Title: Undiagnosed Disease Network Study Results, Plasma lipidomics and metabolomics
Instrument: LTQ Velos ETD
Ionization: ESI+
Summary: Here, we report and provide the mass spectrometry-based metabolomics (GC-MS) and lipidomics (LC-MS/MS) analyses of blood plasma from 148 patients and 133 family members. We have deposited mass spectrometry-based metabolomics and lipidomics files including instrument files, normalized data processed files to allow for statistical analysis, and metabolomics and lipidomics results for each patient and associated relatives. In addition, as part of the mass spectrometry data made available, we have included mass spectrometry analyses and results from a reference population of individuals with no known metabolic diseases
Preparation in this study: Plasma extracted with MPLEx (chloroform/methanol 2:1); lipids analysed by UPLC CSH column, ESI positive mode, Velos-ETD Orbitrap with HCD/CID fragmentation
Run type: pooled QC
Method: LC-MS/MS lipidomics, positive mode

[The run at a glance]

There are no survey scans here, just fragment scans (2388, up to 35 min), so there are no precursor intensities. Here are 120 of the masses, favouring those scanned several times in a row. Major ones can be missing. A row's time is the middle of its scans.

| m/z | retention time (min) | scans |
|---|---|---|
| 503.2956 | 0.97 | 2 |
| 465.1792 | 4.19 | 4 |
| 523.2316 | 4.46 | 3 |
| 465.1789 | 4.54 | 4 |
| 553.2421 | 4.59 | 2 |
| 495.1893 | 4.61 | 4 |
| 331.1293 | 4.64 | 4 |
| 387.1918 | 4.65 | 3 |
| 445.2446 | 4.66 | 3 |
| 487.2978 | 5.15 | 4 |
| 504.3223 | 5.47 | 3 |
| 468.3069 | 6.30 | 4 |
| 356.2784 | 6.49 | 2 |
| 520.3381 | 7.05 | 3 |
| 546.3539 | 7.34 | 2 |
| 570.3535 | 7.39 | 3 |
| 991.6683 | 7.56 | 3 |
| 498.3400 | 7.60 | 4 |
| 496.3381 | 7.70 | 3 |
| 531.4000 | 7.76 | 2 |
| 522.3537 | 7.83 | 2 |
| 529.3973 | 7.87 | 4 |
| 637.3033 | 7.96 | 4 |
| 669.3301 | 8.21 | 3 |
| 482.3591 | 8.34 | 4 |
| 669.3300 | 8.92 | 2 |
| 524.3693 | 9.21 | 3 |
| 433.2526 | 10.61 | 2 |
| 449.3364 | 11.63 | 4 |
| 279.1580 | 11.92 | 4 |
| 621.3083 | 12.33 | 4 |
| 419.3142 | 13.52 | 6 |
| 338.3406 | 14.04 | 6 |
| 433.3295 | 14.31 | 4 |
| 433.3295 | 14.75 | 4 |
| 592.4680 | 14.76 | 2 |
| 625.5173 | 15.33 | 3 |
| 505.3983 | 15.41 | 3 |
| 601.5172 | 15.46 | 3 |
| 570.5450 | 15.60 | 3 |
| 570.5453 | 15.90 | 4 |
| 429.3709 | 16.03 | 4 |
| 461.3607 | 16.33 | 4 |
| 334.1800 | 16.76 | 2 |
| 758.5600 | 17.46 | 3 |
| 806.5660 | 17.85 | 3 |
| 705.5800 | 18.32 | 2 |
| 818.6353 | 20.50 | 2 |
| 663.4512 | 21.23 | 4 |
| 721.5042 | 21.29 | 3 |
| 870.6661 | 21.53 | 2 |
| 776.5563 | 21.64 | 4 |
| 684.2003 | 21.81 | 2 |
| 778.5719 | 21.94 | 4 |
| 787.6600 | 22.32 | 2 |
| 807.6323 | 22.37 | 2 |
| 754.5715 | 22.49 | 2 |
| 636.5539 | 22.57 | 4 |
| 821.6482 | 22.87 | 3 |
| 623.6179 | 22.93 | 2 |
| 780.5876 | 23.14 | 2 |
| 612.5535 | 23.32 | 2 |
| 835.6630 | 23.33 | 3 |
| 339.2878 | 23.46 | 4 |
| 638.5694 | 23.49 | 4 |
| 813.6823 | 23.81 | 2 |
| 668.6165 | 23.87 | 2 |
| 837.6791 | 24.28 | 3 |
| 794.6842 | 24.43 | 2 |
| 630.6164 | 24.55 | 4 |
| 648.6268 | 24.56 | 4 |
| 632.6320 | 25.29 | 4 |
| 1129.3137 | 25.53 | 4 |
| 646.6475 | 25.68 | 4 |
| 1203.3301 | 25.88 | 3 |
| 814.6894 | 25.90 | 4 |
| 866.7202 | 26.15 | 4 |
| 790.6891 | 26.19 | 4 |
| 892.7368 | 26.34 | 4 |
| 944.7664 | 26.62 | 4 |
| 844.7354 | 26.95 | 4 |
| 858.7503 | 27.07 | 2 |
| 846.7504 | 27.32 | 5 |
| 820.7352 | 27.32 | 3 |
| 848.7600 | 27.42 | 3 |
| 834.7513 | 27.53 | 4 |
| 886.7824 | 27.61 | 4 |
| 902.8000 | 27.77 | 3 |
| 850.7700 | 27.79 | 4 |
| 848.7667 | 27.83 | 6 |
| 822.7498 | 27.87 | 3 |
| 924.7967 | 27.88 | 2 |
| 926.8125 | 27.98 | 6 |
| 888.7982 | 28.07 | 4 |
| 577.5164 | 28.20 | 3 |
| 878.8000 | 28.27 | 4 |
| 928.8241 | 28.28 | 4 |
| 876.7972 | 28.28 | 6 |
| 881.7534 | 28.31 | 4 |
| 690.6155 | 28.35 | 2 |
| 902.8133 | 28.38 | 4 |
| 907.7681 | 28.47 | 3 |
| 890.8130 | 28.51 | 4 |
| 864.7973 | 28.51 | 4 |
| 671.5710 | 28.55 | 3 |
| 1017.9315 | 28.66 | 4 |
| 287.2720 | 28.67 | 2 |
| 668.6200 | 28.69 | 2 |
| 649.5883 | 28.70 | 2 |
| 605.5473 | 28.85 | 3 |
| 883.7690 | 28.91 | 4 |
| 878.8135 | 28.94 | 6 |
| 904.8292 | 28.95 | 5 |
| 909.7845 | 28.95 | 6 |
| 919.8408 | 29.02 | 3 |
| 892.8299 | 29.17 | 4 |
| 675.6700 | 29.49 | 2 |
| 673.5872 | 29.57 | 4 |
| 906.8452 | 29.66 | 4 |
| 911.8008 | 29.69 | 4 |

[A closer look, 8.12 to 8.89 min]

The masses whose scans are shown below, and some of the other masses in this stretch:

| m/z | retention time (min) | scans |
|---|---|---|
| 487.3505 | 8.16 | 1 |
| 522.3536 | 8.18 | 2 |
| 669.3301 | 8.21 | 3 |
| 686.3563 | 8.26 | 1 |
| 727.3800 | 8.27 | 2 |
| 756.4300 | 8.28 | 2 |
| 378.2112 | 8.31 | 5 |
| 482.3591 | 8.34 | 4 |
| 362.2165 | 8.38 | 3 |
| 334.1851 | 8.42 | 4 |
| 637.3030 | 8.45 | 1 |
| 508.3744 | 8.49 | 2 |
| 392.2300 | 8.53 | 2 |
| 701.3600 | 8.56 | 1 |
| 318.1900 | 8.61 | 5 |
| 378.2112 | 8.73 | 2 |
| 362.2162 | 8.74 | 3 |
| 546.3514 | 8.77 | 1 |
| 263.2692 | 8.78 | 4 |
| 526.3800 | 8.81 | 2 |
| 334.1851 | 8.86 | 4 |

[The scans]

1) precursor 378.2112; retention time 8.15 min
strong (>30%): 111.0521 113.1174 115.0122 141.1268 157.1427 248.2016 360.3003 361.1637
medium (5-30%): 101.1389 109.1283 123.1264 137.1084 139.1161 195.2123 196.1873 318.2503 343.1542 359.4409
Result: Tentative composition C17H32NO8+. A better scan would help confirm this.

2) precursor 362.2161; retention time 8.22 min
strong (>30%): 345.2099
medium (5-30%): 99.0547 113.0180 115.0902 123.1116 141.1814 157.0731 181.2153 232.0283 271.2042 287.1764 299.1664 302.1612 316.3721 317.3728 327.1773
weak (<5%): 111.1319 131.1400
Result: The ion is C17H32NO7+. A better scan would help confirm this.

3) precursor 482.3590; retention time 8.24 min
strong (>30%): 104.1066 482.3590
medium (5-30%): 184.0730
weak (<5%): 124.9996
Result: Likely the lipid LPC O-16:0 (C24H52NO6P, [M+H]+). (p = 0.84).
Peaks: 482.3590: C24H53NO6P+ (precursor); 184.0730: C5H15NO4P+; 124.9996: C2H6O4P+; 104.1066: C5H14NO+

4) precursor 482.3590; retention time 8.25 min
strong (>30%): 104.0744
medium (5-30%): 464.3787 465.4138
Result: The ion is C24H53NO6P+. (p = 0.97) Likely class: Glycerophospholipids. A better scan would help confirm this.

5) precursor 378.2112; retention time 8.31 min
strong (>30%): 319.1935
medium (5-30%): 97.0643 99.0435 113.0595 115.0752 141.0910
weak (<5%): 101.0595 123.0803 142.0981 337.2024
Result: Tentative composition C17H32NO8+. A better scan would help confirm this. Much of the strong signal is not assigned to this ion.

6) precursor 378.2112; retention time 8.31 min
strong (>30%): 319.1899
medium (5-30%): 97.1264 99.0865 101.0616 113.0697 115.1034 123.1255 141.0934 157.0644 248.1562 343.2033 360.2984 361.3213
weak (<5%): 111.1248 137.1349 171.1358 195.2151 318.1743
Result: Tentative composition C17H32NO8+. A better scan would help confirm this. Much of the strong signal is not assigned to this ion.

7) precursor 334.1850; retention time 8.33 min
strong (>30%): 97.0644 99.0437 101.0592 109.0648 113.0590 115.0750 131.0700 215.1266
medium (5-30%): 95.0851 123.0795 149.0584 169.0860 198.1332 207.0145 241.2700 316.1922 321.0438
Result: Tentative composition C15H28NO7+. This spectrum alone may not be enough to confirm it. (p = 0.80).
Peaks: 215.1266: C11H19O4+; 169.0860: C9H13O3+; 149.0584: C9H9O2+; 131.0700: C6H11O3+; 123.0795: C8H11O+; 115.0750: C6H11O2+; 113.0590: C6H9O2+; 109.0648: C7H9O+; 101.0592: C5H9O2+; 99.0437: C5H7O2+; 97.0644: C6H9O+; 95.0851: C7H11+

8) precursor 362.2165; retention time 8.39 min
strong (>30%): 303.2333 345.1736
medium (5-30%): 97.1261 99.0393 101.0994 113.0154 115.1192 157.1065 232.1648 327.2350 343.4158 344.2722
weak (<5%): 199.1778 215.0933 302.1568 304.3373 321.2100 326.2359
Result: The ion is C17H32NO7+. A better scan would help confirm this.

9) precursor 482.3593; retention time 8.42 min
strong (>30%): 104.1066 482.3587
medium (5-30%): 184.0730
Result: Likely the lipid LPC O-16:0 (C24H52NO6P, [M+H]+). (p = 0.84).
Peaks: 482.3587: C24H53NO6P+ (precursor); 184.0730: C5H15NO4P+; 104.1066: C5H14NO+

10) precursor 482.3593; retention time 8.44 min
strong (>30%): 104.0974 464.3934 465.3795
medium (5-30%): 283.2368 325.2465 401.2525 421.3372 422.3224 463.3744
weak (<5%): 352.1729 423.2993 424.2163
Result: The ion is C24H53NO6P+. A better scan would help confirm this. Much of the strong signal is not assigned to this ion.

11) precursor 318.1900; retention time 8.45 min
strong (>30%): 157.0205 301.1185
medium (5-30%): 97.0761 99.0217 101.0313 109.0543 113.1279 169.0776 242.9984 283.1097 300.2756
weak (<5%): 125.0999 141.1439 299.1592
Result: The ion is C15H28NO6+. A better scan would help confirm this. Much of the strong signal is not assigned to this ion.

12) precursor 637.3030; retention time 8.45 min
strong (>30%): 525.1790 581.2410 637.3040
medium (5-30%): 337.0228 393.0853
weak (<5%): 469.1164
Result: [M+H]+ of C33H50O8P2; best candidate, uncertain: CC(C)(C)c1ccc(OP2(=O)OCC3(CO2)COP(=O)(Oc2ccc(C(C)(C)C)cc2C(C)(C)C)OC3)c(C(C)(C)C)c1. A better scan would help confirm this. (p = 0.60).
Structure candidates for C33H50O8P2 [M+H]+, most likely first: CC(C)(C)c1ccc(OP2(=O)OCC3(CO2)COP(=O)(Oc2ccc(C(C)(C)C)cc2C(C)(C)C)OC3)c(C(C)(C)C)c1 0.60; not listed 0.40
Peaks: 637.3040: C33H51O8P2+ (precursor); 581.2410: C29H43O8P2+ loss of C4H8; 525.1790: C25H35O8P2+; 469.1164: C21H27O8P2+; 393.0853: C15H23O8P2+; 337.0228: C11H15O8P2+

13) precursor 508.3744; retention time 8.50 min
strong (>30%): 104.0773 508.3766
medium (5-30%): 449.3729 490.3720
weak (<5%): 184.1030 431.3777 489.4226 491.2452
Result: Tentative composition C26H55NO6P+.

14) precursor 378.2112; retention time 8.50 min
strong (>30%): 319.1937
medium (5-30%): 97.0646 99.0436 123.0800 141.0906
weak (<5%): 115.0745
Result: Tentative composition C17H32NO8+. This spectrum alone may not be enough to confirm it. Much of the strong signal is not assigned to this ion.

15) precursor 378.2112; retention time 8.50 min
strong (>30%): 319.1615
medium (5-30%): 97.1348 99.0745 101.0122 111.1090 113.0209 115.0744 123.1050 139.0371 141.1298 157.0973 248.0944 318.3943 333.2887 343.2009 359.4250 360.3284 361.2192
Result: By mass alone: 157.0973 C7H13N2O2+.

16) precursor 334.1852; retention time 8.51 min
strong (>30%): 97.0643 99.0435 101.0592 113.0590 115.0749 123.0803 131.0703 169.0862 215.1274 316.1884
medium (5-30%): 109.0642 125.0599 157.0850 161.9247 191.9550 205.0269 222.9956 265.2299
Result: Tentative composition C15H28NO7+. This spectrum alone may not be enough to confirm it. (p = 0.79).
Peaks: 215.1274: C11H19O4+; 169.0862: C9H13O3+; 157.0850: C8H13O3+; 131.0703: C6H11O3+; 125.0599: C7H9O2+; 123.0803: C8H11O+; 115.0749: C6H11O2+; 113.0590: C6H9O2+; 109.0642: C7H9O+; 101.0592: C5H9O2+; 99.0435: C5H7O2+; 97.0643: C6H9O+

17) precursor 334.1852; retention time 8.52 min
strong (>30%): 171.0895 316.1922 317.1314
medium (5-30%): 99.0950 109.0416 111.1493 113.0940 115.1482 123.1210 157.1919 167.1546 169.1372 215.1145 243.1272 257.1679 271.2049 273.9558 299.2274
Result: By mass alone: 115.1482 C8H19+.

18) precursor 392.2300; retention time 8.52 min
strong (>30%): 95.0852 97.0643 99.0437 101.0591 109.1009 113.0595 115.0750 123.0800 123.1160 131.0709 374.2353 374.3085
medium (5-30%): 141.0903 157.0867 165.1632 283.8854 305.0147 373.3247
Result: By mass alone: 165.1632 C12H21+, 141.0903 C8H13O2+, 123.1160 C9H15+, 123.0800 C8H11O+, 115.0750 C6H11O2+, 113.0595 C6H9O2+, 109.1009 C8H13+, 101.0591 C5H9O2+, 99.0437 C5H7O2+, 97.0643 C6H9O+, 95.0852 C7H11+.

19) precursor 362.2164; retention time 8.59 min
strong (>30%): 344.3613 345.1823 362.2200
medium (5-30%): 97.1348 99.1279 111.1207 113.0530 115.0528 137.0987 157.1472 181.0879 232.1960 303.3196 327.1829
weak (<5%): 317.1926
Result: The ion is C17H32NO7+. A better scan would help confirm this.

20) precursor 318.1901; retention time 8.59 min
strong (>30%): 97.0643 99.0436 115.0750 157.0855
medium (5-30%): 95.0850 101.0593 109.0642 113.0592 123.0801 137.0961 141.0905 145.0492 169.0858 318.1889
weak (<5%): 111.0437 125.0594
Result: C15H28NO6+; most likely C15H24O6 as [M+NH4]+. No structure assigned. (p = 0.87).
Structure candidates for C15H24O6 [M+NH4]+, most likely first: CC=COC1C(C2COC(C)(C)O2)OC2OC(C)(C)OC21 0.11; not listed 0.89
Peaks: 318.1889: C15H28NO6+ (precursor); 169.0858: C9H13O3+; 157.0855: C8H13O3+; 145.0492: C6H9O4+; 141.0905: C8H13O2+; 137.0961: C9H13O+; 125.0594: C7H9O2+; 123.0801: C8H11O+; 115.0750: C6H11O2+; 113.0592: C6H9O2+; 111.0437: C6H7O2+; 109.0642: C7H9O+; 101.0593: C5H9O2+; 99.0436: C5H7O2+; 97.0643: C6H9O+; 95.0850: C7H11+

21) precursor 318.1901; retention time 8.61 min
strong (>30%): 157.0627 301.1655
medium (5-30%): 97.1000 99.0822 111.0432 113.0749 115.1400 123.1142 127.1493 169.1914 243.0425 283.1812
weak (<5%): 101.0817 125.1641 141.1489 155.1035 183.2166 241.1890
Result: The ion is C15H28NO6+. A better scan would help confirm this.

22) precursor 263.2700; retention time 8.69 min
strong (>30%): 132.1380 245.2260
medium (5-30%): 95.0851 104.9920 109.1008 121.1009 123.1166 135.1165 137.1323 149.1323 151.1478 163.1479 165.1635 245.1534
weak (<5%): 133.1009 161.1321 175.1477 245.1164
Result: Possibly a dimer of the ion at 132.1380. By mass alone: 132.1380 C7H18NO+.

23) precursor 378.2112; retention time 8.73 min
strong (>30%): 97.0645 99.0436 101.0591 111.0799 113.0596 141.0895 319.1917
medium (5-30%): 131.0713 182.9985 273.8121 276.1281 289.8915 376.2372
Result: Tentative composition C17H32NO8+. (p = 0.56).
Peaks: 113.0596: C6H9O2+; 111.0799: C7H11O+; 101.0591: C5H9O2+; 99.0436: C5H7O2+; 97.0645: C6H9O+

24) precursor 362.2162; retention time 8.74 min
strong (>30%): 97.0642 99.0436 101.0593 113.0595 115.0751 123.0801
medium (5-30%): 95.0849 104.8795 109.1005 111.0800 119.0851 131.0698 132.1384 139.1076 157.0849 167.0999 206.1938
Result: C17H32NO7+; most likely C17H28O7 as [M+NH4]+. No structure assigned. (p = 0.80).
Peaks: 157.0849: C8H13O3+; 131.0698: C6H11O3+; 123.0801: C8H11O+; 119.0851: C9H11+; 115.0751: C6H11O2+; 113.0595: C6H9O2+; 111.0800: C7H11O+; 109.1005: C8H13+; 101.0593: C5H9O2+; 99.0436: C5H7O2+; 97.0642: C6H9O+; 95.0849: C7H11+

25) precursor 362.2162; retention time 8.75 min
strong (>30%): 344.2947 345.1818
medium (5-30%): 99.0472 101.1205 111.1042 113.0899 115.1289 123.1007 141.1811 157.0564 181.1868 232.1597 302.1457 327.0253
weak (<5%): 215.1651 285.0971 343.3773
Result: The ion is C17H32NO7+. A better scan would help confirm this.

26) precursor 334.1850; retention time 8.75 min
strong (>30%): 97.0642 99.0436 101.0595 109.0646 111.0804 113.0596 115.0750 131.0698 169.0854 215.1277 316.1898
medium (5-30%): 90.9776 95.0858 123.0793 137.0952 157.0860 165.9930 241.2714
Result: C15H28NO7+; most likely C15H24O7 as [M+NH4]+. No structure assigned. A better scan would help confirm this. (p = 0.75).
Peaks: 215.1277: C11H19O4+; 169.0854: C9H13O3+; 157.0860: C8H13O3+; 137.0952: C9H13O+; 131.0698: C6H11O3+; 123.0793: C8H11O+; 115.0750: C6H11O2+; 113.0596: C6H9O2+; 111.0804: C7H11O+; 109.0646: C7H9O+; 101.0595: C5H9O2+; 99.0436: C5H7O2+; 97.0642: C6H9O+; 95.0858: C7H11+

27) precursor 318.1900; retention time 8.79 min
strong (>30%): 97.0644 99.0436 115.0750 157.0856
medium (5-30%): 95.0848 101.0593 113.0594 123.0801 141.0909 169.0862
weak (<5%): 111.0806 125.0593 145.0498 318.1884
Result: C15H28NO6+; most likely C15H24O6 as [M+NH4]+. No structure assigned. (p = 0.88).
Structure candidates for C15H24O6 [M+NH4]+, most likely first: CC=COC1C(C2COC(C)(C)O2)OC2OC(C)(C)OC21 0.11; not listed 0.89
Peaks: 318.1884: C15H28NO6+ (precursor); 169.0862: C9H13O3+; 157.0856: C8H13O3+; 145.0498: C6H9O4+; 141.0909: C8H13O2+; 125.0593: C7H9O2+; 123.0801: C8H11O+; 115.0750: C6H11O2+; 113.0594: C6H9O2+; 111.0806: C7H11O+; 101.0593: C5H9O2+; 99.0436: C5H7O2+; 97.0644: C6H9O+; 95.0848: C7H11+

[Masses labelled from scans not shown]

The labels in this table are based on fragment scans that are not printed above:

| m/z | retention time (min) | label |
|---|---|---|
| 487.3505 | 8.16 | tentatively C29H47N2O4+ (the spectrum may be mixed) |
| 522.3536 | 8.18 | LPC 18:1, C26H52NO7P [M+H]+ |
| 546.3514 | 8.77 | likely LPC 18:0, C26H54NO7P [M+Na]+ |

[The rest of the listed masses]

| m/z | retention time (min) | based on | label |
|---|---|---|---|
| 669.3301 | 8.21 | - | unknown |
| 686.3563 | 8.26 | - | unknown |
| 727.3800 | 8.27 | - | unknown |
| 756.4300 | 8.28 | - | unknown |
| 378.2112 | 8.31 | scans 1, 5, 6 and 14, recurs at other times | tentatively C17H32NO8+ (perhaps background, or a peak's tail) |
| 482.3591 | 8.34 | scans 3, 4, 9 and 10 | likely LPC O-16:0, C24H52NO6P [M+H]+ |
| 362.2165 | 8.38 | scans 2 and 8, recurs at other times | probably C17H32NO7+ (perhaps background, or a peak's tail) |
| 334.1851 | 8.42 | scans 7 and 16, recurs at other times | tentatively C15H28NO7+ (perhaps background, or a peak's tail) |
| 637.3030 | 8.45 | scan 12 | tentatively CC(C)(C)c1ccc(OP2(=O)OCC3(CO2)COP(=O)(Oc2ccc(C(C)(C)C)cc2C(C)(C)C)OC3)c(C(C)(C)C)c1, C33H50O8P2 [M+H]+, usually a lab contaminant |
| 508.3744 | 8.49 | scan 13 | tentatively C26H55NO6P+ |
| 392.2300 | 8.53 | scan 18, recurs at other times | unknown (perhaps background, or a peak's tail) |
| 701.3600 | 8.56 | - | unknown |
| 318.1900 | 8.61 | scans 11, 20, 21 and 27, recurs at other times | probably C15H24O6 [M+NH4]+ (perhaps background, or a peak's tail) |
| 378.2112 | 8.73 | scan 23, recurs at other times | tentatively C17H32NO8+ (perhaps background, or a peak's tail) |
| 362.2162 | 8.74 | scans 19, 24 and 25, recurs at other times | probably C17H28O7 [M+NH4]+ (perhaps background, or a peak's tail) |
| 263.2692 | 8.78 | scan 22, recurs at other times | unknown (perhaps background, or a peak's tail) |
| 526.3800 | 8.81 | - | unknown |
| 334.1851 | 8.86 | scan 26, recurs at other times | probably C15H24O7 [M+NH4]+ (perhaps background, or a peak's tail) |